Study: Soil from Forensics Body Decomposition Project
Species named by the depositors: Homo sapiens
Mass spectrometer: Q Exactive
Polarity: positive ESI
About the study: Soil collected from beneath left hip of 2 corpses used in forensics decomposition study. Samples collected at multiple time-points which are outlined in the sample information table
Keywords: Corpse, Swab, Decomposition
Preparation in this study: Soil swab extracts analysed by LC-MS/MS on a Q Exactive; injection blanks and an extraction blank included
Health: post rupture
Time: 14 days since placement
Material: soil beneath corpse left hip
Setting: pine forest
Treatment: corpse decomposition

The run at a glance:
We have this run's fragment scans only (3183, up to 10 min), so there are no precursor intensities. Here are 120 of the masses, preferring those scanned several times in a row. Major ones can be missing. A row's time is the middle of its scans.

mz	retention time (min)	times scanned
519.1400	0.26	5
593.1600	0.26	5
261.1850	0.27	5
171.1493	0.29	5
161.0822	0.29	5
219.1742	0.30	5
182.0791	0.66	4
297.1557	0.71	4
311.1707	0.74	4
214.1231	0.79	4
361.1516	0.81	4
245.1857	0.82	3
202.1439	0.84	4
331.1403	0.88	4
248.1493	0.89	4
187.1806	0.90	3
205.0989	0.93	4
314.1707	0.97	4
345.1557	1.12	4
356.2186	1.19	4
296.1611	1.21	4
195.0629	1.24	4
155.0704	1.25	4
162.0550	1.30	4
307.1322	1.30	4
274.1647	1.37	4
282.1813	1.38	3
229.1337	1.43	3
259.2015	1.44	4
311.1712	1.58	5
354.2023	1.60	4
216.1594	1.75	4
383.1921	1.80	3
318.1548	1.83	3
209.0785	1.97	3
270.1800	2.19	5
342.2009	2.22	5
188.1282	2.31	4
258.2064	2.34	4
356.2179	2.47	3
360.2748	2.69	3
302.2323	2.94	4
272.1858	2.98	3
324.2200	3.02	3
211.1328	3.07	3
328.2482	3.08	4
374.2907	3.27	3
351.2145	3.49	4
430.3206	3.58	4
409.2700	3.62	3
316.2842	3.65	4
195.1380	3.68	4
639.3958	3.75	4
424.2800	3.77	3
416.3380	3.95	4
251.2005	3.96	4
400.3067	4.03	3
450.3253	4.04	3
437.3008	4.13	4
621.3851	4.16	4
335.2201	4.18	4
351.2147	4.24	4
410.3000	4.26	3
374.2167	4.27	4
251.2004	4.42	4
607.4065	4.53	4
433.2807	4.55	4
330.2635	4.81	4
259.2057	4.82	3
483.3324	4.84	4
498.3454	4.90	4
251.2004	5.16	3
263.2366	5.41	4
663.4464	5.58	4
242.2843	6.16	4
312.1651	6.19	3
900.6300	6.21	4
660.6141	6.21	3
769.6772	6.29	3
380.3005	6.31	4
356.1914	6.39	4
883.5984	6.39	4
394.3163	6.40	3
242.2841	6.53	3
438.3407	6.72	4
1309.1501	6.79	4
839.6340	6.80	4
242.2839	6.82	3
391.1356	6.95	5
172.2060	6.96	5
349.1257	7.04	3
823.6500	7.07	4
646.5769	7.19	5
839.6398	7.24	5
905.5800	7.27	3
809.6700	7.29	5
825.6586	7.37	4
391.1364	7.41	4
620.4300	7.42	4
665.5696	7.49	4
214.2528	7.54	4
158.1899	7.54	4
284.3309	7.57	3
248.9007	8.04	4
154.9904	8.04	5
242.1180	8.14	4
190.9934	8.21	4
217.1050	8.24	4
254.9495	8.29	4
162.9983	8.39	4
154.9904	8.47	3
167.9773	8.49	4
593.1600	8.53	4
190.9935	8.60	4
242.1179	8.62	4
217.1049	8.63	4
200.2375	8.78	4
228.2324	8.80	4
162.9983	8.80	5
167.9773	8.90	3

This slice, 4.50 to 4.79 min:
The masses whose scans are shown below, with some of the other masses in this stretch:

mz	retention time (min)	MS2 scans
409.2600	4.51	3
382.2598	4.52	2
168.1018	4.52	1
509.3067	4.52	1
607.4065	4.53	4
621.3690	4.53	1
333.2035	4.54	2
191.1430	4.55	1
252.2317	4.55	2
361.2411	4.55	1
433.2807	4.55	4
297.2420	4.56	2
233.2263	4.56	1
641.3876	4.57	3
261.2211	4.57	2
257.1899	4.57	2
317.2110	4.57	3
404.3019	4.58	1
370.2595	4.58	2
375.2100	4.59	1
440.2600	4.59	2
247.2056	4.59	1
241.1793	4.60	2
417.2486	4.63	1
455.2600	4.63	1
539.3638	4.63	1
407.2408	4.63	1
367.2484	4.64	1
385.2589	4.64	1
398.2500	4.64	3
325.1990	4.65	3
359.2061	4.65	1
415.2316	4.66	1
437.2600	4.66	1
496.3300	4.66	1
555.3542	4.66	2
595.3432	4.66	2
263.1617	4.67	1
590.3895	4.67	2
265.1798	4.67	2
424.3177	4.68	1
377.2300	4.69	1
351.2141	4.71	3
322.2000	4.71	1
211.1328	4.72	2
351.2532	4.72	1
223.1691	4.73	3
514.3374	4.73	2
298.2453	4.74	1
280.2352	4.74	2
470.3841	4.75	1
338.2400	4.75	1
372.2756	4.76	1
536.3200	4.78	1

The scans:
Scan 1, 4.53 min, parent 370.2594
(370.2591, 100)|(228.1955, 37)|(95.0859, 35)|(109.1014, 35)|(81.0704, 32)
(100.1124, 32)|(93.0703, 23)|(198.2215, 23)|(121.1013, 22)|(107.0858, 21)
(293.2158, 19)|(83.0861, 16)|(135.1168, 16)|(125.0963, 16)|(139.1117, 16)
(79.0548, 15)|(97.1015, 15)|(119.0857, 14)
Candidate ion formulas, none certain: C20H36NO5+ 0.70. Under C20H36NO5+: assigned product ions: 228.1955 C13H26NO2+, 198.2215 C13H28N+, 139.1117 C9H15O+, 135.1168 C10H15+, 119.0857 C9H11+, 109.1014 C8H13+, 107.0858 C8H11+, 100.1124 C6H14N+, 97.1015 C7H13+, 95.0859 C7H11+, 93.0703 C7H9+, 83.0861 C6H11+, 81.0704 C6H9+, 79.0548 C6H7+.

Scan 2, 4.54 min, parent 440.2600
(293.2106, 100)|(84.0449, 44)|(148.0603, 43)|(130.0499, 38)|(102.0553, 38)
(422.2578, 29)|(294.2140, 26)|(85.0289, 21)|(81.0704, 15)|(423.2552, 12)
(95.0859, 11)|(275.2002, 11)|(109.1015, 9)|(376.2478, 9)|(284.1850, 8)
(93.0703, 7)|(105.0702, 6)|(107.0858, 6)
By mass alone: 130.0499 C5H8NO3+, 109.1015 C8H13+, 107.0858 C8H11+, 105.0702 C8H9+, 102.0553 C4H8NO2+, 95.0859 C7H11+, 93.0703 C7H9+, 85.0289 C4H5O2+, 84.0449 C4H6NO+, 81.0704 C6H9+. Possible markers: 84.0449 (glutamate or glutamine fragment).

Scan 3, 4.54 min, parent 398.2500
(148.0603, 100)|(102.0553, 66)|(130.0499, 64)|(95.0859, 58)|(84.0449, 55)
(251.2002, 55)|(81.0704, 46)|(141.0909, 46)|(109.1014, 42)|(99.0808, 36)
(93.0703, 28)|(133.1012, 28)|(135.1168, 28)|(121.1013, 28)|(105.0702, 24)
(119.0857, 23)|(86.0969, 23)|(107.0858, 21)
By mass alone: 135.1168 C10H15+, 130.0499 C5H8NO3+, 119.0857 C9H11+, 109.1014 C8H13+, 107.0858 C8H11+, 105.0702 C8H9+, 102.0553 C4H8NO2+, 99.0808 C6H11O+, 95.0859 C7H11+, 93.0703 C7H9+, 86.0969 C5H12N+, 84.0449 C4H6NO+, 81.0704 C6H9+. Possible markers: 86.0969 (leucine or isoleucine immonium), 84.0449 (glutamate or glutamine fragment). Candidate ion formulas, none certain: C19H37NNaO6+ 0.18.

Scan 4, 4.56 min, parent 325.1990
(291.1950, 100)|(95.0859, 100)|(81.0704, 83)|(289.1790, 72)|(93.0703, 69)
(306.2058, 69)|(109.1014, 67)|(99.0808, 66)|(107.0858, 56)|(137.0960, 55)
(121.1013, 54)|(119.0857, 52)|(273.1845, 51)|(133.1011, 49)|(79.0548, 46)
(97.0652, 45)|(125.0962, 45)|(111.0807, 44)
Mass differences fit 2 H2O to 289.1790. By mass alone: 119.0857 C9H11+, 111.0807 C7H11O+, 109.1014 C8H13+, 107.0858 C8H11+, 99.0808 C6H11O+, 97.0652 C6H9O+, 95.0859 C7H11+, 93.0703 C7H9+, 81.0704 C6H9+, 79.0548 C6H7+.

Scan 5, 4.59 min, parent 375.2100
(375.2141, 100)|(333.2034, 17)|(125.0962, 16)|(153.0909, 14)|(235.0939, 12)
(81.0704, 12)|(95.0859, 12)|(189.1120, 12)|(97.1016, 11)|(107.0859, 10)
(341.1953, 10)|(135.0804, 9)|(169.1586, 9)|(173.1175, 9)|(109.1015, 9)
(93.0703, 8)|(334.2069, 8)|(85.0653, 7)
By mass alone: 173.1175 C9H17O3+, 135.0804 C9H11O+, 109.1015 C8H13+, 107.0859 C8H11+, 97.1016 C7H13+, 95.0859 C7H11+, 93.0703 C7H9+, 85.0653 C5H9O+, 81.0704 C6H9+.

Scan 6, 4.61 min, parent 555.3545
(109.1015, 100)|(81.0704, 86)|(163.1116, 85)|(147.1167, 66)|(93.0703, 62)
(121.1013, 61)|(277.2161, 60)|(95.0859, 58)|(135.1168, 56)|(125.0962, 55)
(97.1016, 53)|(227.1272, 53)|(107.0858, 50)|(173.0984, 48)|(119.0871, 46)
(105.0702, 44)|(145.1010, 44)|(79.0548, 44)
By mass alone: 147.1167 C11H15+, 145.1010 C11H13+, 135.1168 C10H15+, 109.1015 C8H13+, 107.0858 C8H11+, 105.0702 C8H9+, 97.1016 C7H13+, 95.0859 C7H11+, 93.0703 C7H9+, 81.0704 C6H9+, 79.0548 C6H7+. Candidate ion formulas, none certain: C30H51O9+ 0.18.

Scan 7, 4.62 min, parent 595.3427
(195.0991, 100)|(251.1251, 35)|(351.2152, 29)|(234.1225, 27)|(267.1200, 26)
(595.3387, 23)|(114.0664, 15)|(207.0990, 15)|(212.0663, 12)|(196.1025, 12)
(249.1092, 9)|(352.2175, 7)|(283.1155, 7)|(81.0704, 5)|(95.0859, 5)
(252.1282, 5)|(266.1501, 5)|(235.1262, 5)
By mass alone: 114.0664 C4H8N3O+, 95.0859 C7H11+, 81.0704 C6H9+.

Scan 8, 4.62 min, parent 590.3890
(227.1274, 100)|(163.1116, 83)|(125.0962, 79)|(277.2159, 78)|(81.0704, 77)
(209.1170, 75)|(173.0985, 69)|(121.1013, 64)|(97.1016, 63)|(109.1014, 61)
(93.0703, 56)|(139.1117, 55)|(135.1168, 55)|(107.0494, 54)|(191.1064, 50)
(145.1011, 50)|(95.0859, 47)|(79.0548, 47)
Candidate ion formulas, none certain: C30H56NO10+ 0.76. Under C30H56NO10+: assigned ions: 277.2159 C18H29O2+, 227.1274 C12H19O4+, 209.1170 C12H17O3+, 191.1064 C12H15O2+, 163.1116 C11H15O+, 145.1011 C11H13+, 139.1117 C9H15O+, 135.1168 C10H15+, 109.1014 C8H13+, 107.0494 C7H7O+, 97.1016 C7H13+, 95.0859 C7H11+, 93.0703 C7H9+, 81.0704 C6H9+, 79.0548 C6H7+.

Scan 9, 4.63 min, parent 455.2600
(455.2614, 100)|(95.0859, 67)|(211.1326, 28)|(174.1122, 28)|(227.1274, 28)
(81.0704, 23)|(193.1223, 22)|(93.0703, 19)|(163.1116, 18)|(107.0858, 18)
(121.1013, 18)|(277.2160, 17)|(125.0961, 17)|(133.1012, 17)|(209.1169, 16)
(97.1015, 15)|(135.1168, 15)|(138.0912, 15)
By mass alone: 135.1168 C10H15+, 107.0858 C8H11+, 97.1015 C7H13+, 95.0859 C7H11+, 93.0703 C7H9+, 81.0704 C6H9+. Candidate ion formulas, none certain: C19H39N2O10+ 0.27.

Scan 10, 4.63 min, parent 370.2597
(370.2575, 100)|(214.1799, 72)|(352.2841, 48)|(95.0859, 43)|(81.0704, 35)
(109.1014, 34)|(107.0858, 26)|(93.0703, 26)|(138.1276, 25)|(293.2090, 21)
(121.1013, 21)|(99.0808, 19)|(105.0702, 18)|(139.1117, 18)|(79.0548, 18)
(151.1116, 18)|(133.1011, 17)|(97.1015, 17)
Tentative composition C20H36NO5+. This scan alone may not settle the call. Confidence 0.68.
Annotated peaks:
  m/z 79.0548 C6H7+
  m/z 81.0704 C6H9+
  m/z 93.0703 C7H9+
  m/z 95.0859 C7H11+
  m/z 97.1015 C7H13+
  m/z 99.0808 C6H11O+
  m/z 105.0702 C8H9+
  m/z 107.0858 C8H11+
  m/z 109.1014 C8H13+
  m/z 138.1276 C9H16N+
  m/z 139.1117 C9H15O+
  m/z 151.1116 C10H15O+
  m/z 214.1799 C12H24NO2+ (C8H12O3 lost)
  m/z 370.2575 precursor

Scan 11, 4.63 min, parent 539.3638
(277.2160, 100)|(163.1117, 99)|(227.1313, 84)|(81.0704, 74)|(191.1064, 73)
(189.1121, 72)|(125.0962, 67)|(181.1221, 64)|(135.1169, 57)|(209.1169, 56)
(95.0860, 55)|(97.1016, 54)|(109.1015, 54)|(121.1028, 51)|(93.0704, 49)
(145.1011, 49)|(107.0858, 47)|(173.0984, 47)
By mass alone: 145.1011 C11H13+, 135.1169 C10H15+, 109.1015 C8H13+, 107.0858 C8H11+, 97.1016 C7H13+, 95.0860 C7H11+, 93.0704 C7H9+, 81.0704 C6H9+.

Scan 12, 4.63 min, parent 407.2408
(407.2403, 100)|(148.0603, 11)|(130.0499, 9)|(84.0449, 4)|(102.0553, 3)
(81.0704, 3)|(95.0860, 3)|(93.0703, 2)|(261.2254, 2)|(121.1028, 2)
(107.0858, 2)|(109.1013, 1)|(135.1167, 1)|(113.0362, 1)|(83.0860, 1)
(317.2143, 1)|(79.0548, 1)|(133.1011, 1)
Tentative composition C21H36NaO6+. Another ion of the same compound would help confirm this.

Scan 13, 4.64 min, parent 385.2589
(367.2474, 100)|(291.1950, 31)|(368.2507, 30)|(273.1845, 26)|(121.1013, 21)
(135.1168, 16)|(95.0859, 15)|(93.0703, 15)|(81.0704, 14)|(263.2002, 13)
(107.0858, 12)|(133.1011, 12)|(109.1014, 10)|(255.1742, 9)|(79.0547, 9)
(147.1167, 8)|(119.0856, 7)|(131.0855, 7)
Tentative composition C21H37O6+. Confidence 0.82.
Annotated peaks:
  m/z 79.0547 C6H7+
  m/z 81.0704 C6H9+
  m/z 93.0703 C7H9+
  m/z 95.0859 C7H11+
  m/z 107.0858 C8H11+
  m/z 109.1014 C8H13+
  m/z 119.0856 C9H11+
  m/z 131.0855 C10H11+
  m/z 135.1168 C10H15+
  m/z 147.1167 C11H15+
  m/z 255.1742 C18H23O+
  m/z 263.2002 C17H27O2+ (C4H10O4 lost)
  m/z 273.1845 C18H25O2+
  m/z 291.1950 C18H27O3+
  m/z 367.2474 C21H35O5+ (H2O lost)

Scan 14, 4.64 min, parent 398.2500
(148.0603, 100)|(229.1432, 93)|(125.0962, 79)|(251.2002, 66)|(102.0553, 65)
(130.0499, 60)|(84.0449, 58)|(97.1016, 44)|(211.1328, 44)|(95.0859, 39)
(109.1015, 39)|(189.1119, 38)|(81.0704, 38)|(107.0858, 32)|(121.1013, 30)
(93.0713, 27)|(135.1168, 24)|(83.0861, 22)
By mass alone: 135.1168 C10H15+, 130.0499 C5H8NO3+, 109.1015 C8H13+, 107.0858 C8H11+, 102.0553 C4H8NO2+, 97.1016 C7H13+, 95.0859 C7H11+, 84.0449 C4H6NO+, 83.0861 C6H11+, 81.0704 C6H9+. Possible markers: 84.0449 (glutamate or glutamine fragment).

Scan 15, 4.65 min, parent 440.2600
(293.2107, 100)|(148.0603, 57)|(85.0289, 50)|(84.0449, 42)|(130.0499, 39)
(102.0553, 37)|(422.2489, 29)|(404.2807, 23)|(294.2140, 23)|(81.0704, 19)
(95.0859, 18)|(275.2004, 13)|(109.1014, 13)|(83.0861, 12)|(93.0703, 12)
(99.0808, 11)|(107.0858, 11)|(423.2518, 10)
By mass alone: 130.0499 C5H8NO3+, 109.1014 C8H13+, 107.0858 C8H11+, 102.0553 C4H8NO2+, 99.0808 C6H11O+, 95.0859 C7H11+, 93.0703 C7H9+, 85.0289 C4H5O2+, 84.0449 C4H6NO+, 83.0861 C6H11+, 81.0704 C6H9+. Possible markers: 84.0449 (glutamate or glutamine fragment). Candidate ion formulas, none certain: C21H39NNaO7+ 0.27.

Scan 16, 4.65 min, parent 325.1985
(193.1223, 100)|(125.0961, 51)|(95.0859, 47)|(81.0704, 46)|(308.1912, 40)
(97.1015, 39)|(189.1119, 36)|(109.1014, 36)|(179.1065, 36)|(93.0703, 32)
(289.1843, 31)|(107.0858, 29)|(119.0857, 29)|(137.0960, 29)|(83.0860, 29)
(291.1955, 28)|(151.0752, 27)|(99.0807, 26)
By mass alone: 119.0857 C9H11+, 109.1014 C8H13+, 107.0858 C8H11+, 99.0807 C6H11O+, 97.1015 C7H13+, 95.0859 C7H11+, 93.0703 C7H9+, 83.0860 C6H11+, 81.0704 C6H9+.

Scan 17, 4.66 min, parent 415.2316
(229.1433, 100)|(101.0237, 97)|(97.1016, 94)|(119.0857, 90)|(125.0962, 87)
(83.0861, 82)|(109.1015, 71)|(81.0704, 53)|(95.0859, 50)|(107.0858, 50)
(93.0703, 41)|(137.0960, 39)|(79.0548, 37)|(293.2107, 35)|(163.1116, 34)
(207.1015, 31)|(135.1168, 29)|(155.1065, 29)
Candidate ion formulas, none certain: C21H35O8+ 0.52. The first would be C21H34O8 as [M+H]+. Under C21H35O8+: fragments: 293.2107 C18H29O3+, 229.1433 C12H21O4+, 207.1015 C12H15O3+, 163.1116 C11H15O+, 155.1065 C9H15O2+, 137.0960 C9H13O+, 135.1168 C10H15+, 119.0857 C9H11+, 109.1015 C8H13+, 107.0858 C8H11+, 101.0237 C4H5O3+, 97.1016 C7H13+, 95.0859 C7H11+, 93.0703 C7H9+, 83.0861 C6H11+, 81.0704 C6H9+, 79.0548 C6H7+. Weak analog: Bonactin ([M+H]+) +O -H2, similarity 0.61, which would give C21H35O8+.

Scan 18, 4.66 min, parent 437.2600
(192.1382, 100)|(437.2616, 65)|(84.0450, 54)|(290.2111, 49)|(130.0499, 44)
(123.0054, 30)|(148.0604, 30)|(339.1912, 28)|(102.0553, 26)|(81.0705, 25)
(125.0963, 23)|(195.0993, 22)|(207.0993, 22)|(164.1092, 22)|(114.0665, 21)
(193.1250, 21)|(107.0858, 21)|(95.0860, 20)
By mass alone: 130.0499 C5H8NO3+, 114.0665 C4H8N3O+, 107.0858 C8H11+, 102.0553 C4H8NO2+, 95.0860 C7H11+, 84.0450 C4H6NO+, 81.0705 C6H9+. Possible markers: 84.0450 (glutamate or glutamine fragment).

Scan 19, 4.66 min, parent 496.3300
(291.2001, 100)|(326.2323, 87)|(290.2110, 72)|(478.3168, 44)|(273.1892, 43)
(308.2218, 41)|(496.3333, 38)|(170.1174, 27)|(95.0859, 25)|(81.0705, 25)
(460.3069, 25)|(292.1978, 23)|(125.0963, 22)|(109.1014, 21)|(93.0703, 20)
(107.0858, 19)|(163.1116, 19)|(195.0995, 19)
By mass alone: 109.1014 C8H13+, 107.0858 C8H11+, 95.0859 C7H11+, 93.0703 C7H9+, 81.0705 C6H9+.

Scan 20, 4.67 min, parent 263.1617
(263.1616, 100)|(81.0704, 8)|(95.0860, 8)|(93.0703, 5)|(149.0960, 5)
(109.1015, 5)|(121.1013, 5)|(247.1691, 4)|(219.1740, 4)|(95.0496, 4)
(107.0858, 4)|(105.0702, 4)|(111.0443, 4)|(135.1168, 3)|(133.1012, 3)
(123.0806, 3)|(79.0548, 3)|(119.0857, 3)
C14H24NaO3+; most likely C14H24O3 as [M+Na]+. No structure assigned. Another ion of the same compound would help confirm this. Confidence 0.71.
Annotated peaks:
  m/z 79.0548 C6H7+ (C8H17NaO3 lost)
  m/z 81.0704 C6H9+ (C8H15NaO3 lost)
  m/z 93.0703 C7H9+ (C7H15NaO3 lost)
  m/z 95.0496 C6H7O+ (C8H17NaO2 lost)
  m/z 95.0860 C7H11+ (C7H13NaO3 lost)
  m/z 105.0702 C8H9+
  m/z 107.0858 C8H11+ (C6H13NaO3 lost)
  m/z 109.1015 C8H13+ (C6H11NaO3 lost)
  m/z 111.0443 C6H7O2+ (C8H17NaO lost)
  m/z 119.0857 C9H11+
  m/z 123.0806 C8H11O+ (C6H13NaO2 lost)
  m/z 135.1168 C10H15+ (C4H9NaO3 lost)
  m/z 149.0960 C10H13O+
  m/z 263.1616 precursor

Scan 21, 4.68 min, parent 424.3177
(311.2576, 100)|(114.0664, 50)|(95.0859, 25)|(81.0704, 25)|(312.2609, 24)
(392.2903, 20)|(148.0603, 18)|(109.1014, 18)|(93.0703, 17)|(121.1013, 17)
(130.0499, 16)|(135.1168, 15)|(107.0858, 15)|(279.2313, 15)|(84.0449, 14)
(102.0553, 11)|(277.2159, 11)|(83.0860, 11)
By mass alone: 135.1168 C10H15+, 130.0499 C5H8NO3+, 114.0664 C4H8N3O+, 109.1014 C8H13+, 107.0858 C8H11+, 102.0553 C4H8NO2+, 95.0859 C7H11+, 93.0703 C7H9+, 84.0449 C4H6NO+, 83.0860 C6H11+, 81.0704 C6H9+. Candidate ion formulas, none certain: C23H42N3O4+ 0.12.

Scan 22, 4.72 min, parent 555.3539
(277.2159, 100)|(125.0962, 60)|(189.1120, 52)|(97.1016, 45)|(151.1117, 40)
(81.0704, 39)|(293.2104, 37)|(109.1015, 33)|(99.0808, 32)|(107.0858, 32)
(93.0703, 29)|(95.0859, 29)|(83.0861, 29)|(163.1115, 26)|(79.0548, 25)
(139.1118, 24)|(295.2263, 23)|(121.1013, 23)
By mass alone: 151.1117 C10H15O+, 139.1118 C9H15O+, 109.1015 C8H13+, 107.0858 C8H11+, 99.0808 C6H11O+, 97.1016 C7H13+, 95.0859 C7H11+, 93.0703 C7H9+, 83.0861 C6H11+, 81.0704 C6H9+, 79.0548 C6H7+. Candidate ion formulas, none certain: C30H51O9+ 0.35.

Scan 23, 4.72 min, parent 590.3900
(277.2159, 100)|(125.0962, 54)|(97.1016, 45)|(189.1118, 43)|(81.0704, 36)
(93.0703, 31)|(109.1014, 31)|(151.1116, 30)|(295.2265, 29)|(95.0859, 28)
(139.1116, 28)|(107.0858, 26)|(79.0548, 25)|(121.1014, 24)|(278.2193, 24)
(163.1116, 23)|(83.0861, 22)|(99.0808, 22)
Candidate ion formulas, none certain: C30H56NO10+ 0.72. Under C30H56NO10+: assigned ions: 295.2265 C18H31O3+, 277.2159 C18H29O2+, 189.1118 C9H17O4+, 163.1116 C11H15O+, 151.1116 C10H15O+, 139.1116 C9H15O+, 109.1014 C8H13+, 107.0858 C8H11+, 99.0808 C6H11O+, 97.1016 C7H13+, 95.0859 C7H11+, 93.0703 C7H9+, 83.0861 C6H11+, 81.0704 C6H9+, 79.0548 C6H7+.

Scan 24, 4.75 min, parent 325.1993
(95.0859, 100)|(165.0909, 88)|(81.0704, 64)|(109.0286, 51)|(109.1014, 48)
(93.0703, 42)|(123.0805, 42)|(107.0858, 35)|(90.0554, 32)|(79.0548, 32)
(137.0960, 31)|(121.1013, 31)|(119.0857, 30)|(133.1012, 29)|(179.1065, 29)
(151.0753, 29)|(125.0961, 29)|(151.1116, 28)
Tentative composition C18H29O5+. Another ion of the same compound would help confirm this. Confidence 0.82.
Annotated peaks:
  m/z 79.0548 C6H7+
  m/z 81.0704 C6H9+
  m/z 93.0703 C7H9+
  m/z 95.0859 C7H11+
  m/z 107.0858 C8H11+
  m/z 109.0286 C6H5O2+
  m/z 109.1014 C8H13+
  m/z 119.0857 C9H11+
  m/z 123.0805 C8H11O+
  m/z 137.0960 C9H13O+ (C9H16O4 lost)
  m/z 151.0753 C9H11O2+ (C9H18O3 lost)
  m/z 151.1116 C10H15O+ (C8H14O4 lost)
  m/z 165.0909 C10H13O2+ (C8H16O3 lost)
  m/z 179.1065 C11H15O2+ (C7H14O3 lost)

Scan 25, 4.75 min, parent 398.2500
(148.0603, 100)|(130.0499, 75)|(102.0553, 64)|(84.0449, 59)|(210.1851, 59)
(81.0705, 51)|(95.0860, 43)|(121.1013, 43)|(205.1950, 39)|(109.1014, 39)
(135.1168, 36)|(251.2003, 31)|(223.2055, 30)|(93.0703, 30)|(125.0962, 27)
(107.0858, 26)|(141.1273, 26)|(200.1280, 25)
By mass alone: 141.1273 C9H17O+, 135.1168 C10H15+, 130.0499 C5H8NO3+, 109.1014 C8H13+, 107.0858 C8H11+, 102.0553 C4H8NO2+, 95.0860 C7H11+, 93.0703 C7H9+, 84.0449 C4H6NO+, 81.0705 C6H9+. Possible markers: 84.0449 (glutamate or glutamine fragment). Candidate ion formulas, none certain: C19H37NNaO6+ 0.11.

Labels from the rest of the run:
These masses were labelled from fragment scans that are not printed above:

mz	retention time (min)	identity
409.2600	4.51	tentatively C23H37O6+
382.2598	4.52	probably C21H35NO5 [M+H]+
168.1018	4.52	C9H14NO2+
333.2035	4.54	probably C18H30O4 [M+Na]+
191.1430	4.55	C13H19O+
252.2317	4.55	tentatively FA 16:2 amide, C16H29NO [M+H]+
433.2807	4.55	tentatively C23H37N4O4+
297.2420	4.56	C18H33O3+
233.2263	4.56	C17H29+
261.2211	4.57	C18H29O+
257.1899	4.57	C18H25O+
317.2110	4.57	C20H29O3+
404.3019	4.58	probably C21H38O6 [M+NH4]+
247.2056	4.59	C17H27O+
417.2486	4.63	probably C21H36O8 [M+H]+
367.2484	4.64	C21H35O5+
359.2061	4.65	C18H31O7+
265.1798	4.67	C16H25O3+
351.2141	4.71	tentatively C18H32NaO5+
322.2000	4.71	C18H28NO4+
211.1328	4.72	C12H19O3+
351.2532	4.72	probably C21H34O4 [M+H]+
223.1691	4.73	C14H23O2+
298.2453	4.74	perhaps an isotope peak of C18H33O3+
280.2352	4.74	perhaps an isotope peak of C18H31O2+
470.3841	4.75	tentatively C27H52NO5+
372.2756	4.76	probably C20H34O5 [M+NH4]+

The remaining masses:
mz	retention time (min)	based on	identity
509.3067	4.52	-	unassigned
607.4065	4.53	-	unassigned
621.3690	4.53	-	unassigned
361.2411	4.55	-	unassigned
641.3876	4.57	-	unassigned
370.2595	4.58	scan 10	tentatively C20H36NO5+
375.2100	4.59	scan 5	unassigned
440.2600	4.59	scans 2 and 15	unassigned
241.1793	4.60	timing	probably [M+H]+ of the molecule that gives 263.1617 (C14H24O3)
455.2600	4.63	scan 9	unassigned
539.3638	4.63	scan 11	unassigned
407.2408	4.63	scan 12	tentatively C21H36NaO6+
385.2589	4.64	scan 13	tentatively C21H37O6+
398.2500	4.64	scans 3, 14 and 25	unassigned
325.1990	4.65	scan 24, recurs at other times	tentatively C18H29O5+ (perhaps background, or a peak's tail)
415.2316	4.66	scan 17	unassigned
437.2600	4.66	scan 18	unassigned
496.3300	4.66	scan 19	unassigned
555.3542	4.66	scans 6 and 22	unassigned
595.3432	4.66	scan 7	unassigned
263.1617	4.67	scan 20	probably C14H24O3 [M+Na]+
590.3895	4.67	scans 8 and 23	unassigned
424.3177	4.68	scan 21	unassigned
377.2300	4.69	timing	probably [M+Na]+ of the molecule that gives 372.2756 (C20H34O5)
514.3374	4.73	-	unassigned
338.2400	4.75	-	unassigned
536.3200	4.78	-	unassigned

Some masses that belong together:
- At 4.67 min, 2 masses probably come from one molecule, C14H24O3: 263.1617 [M+Na]+ and 241.1793 [M+H]+.
- At 4.76 min, 2 masses probably come from one molecule, C20H34O5: 372.2756 [M+NH4]+ and 377.2300 [M+Na]+.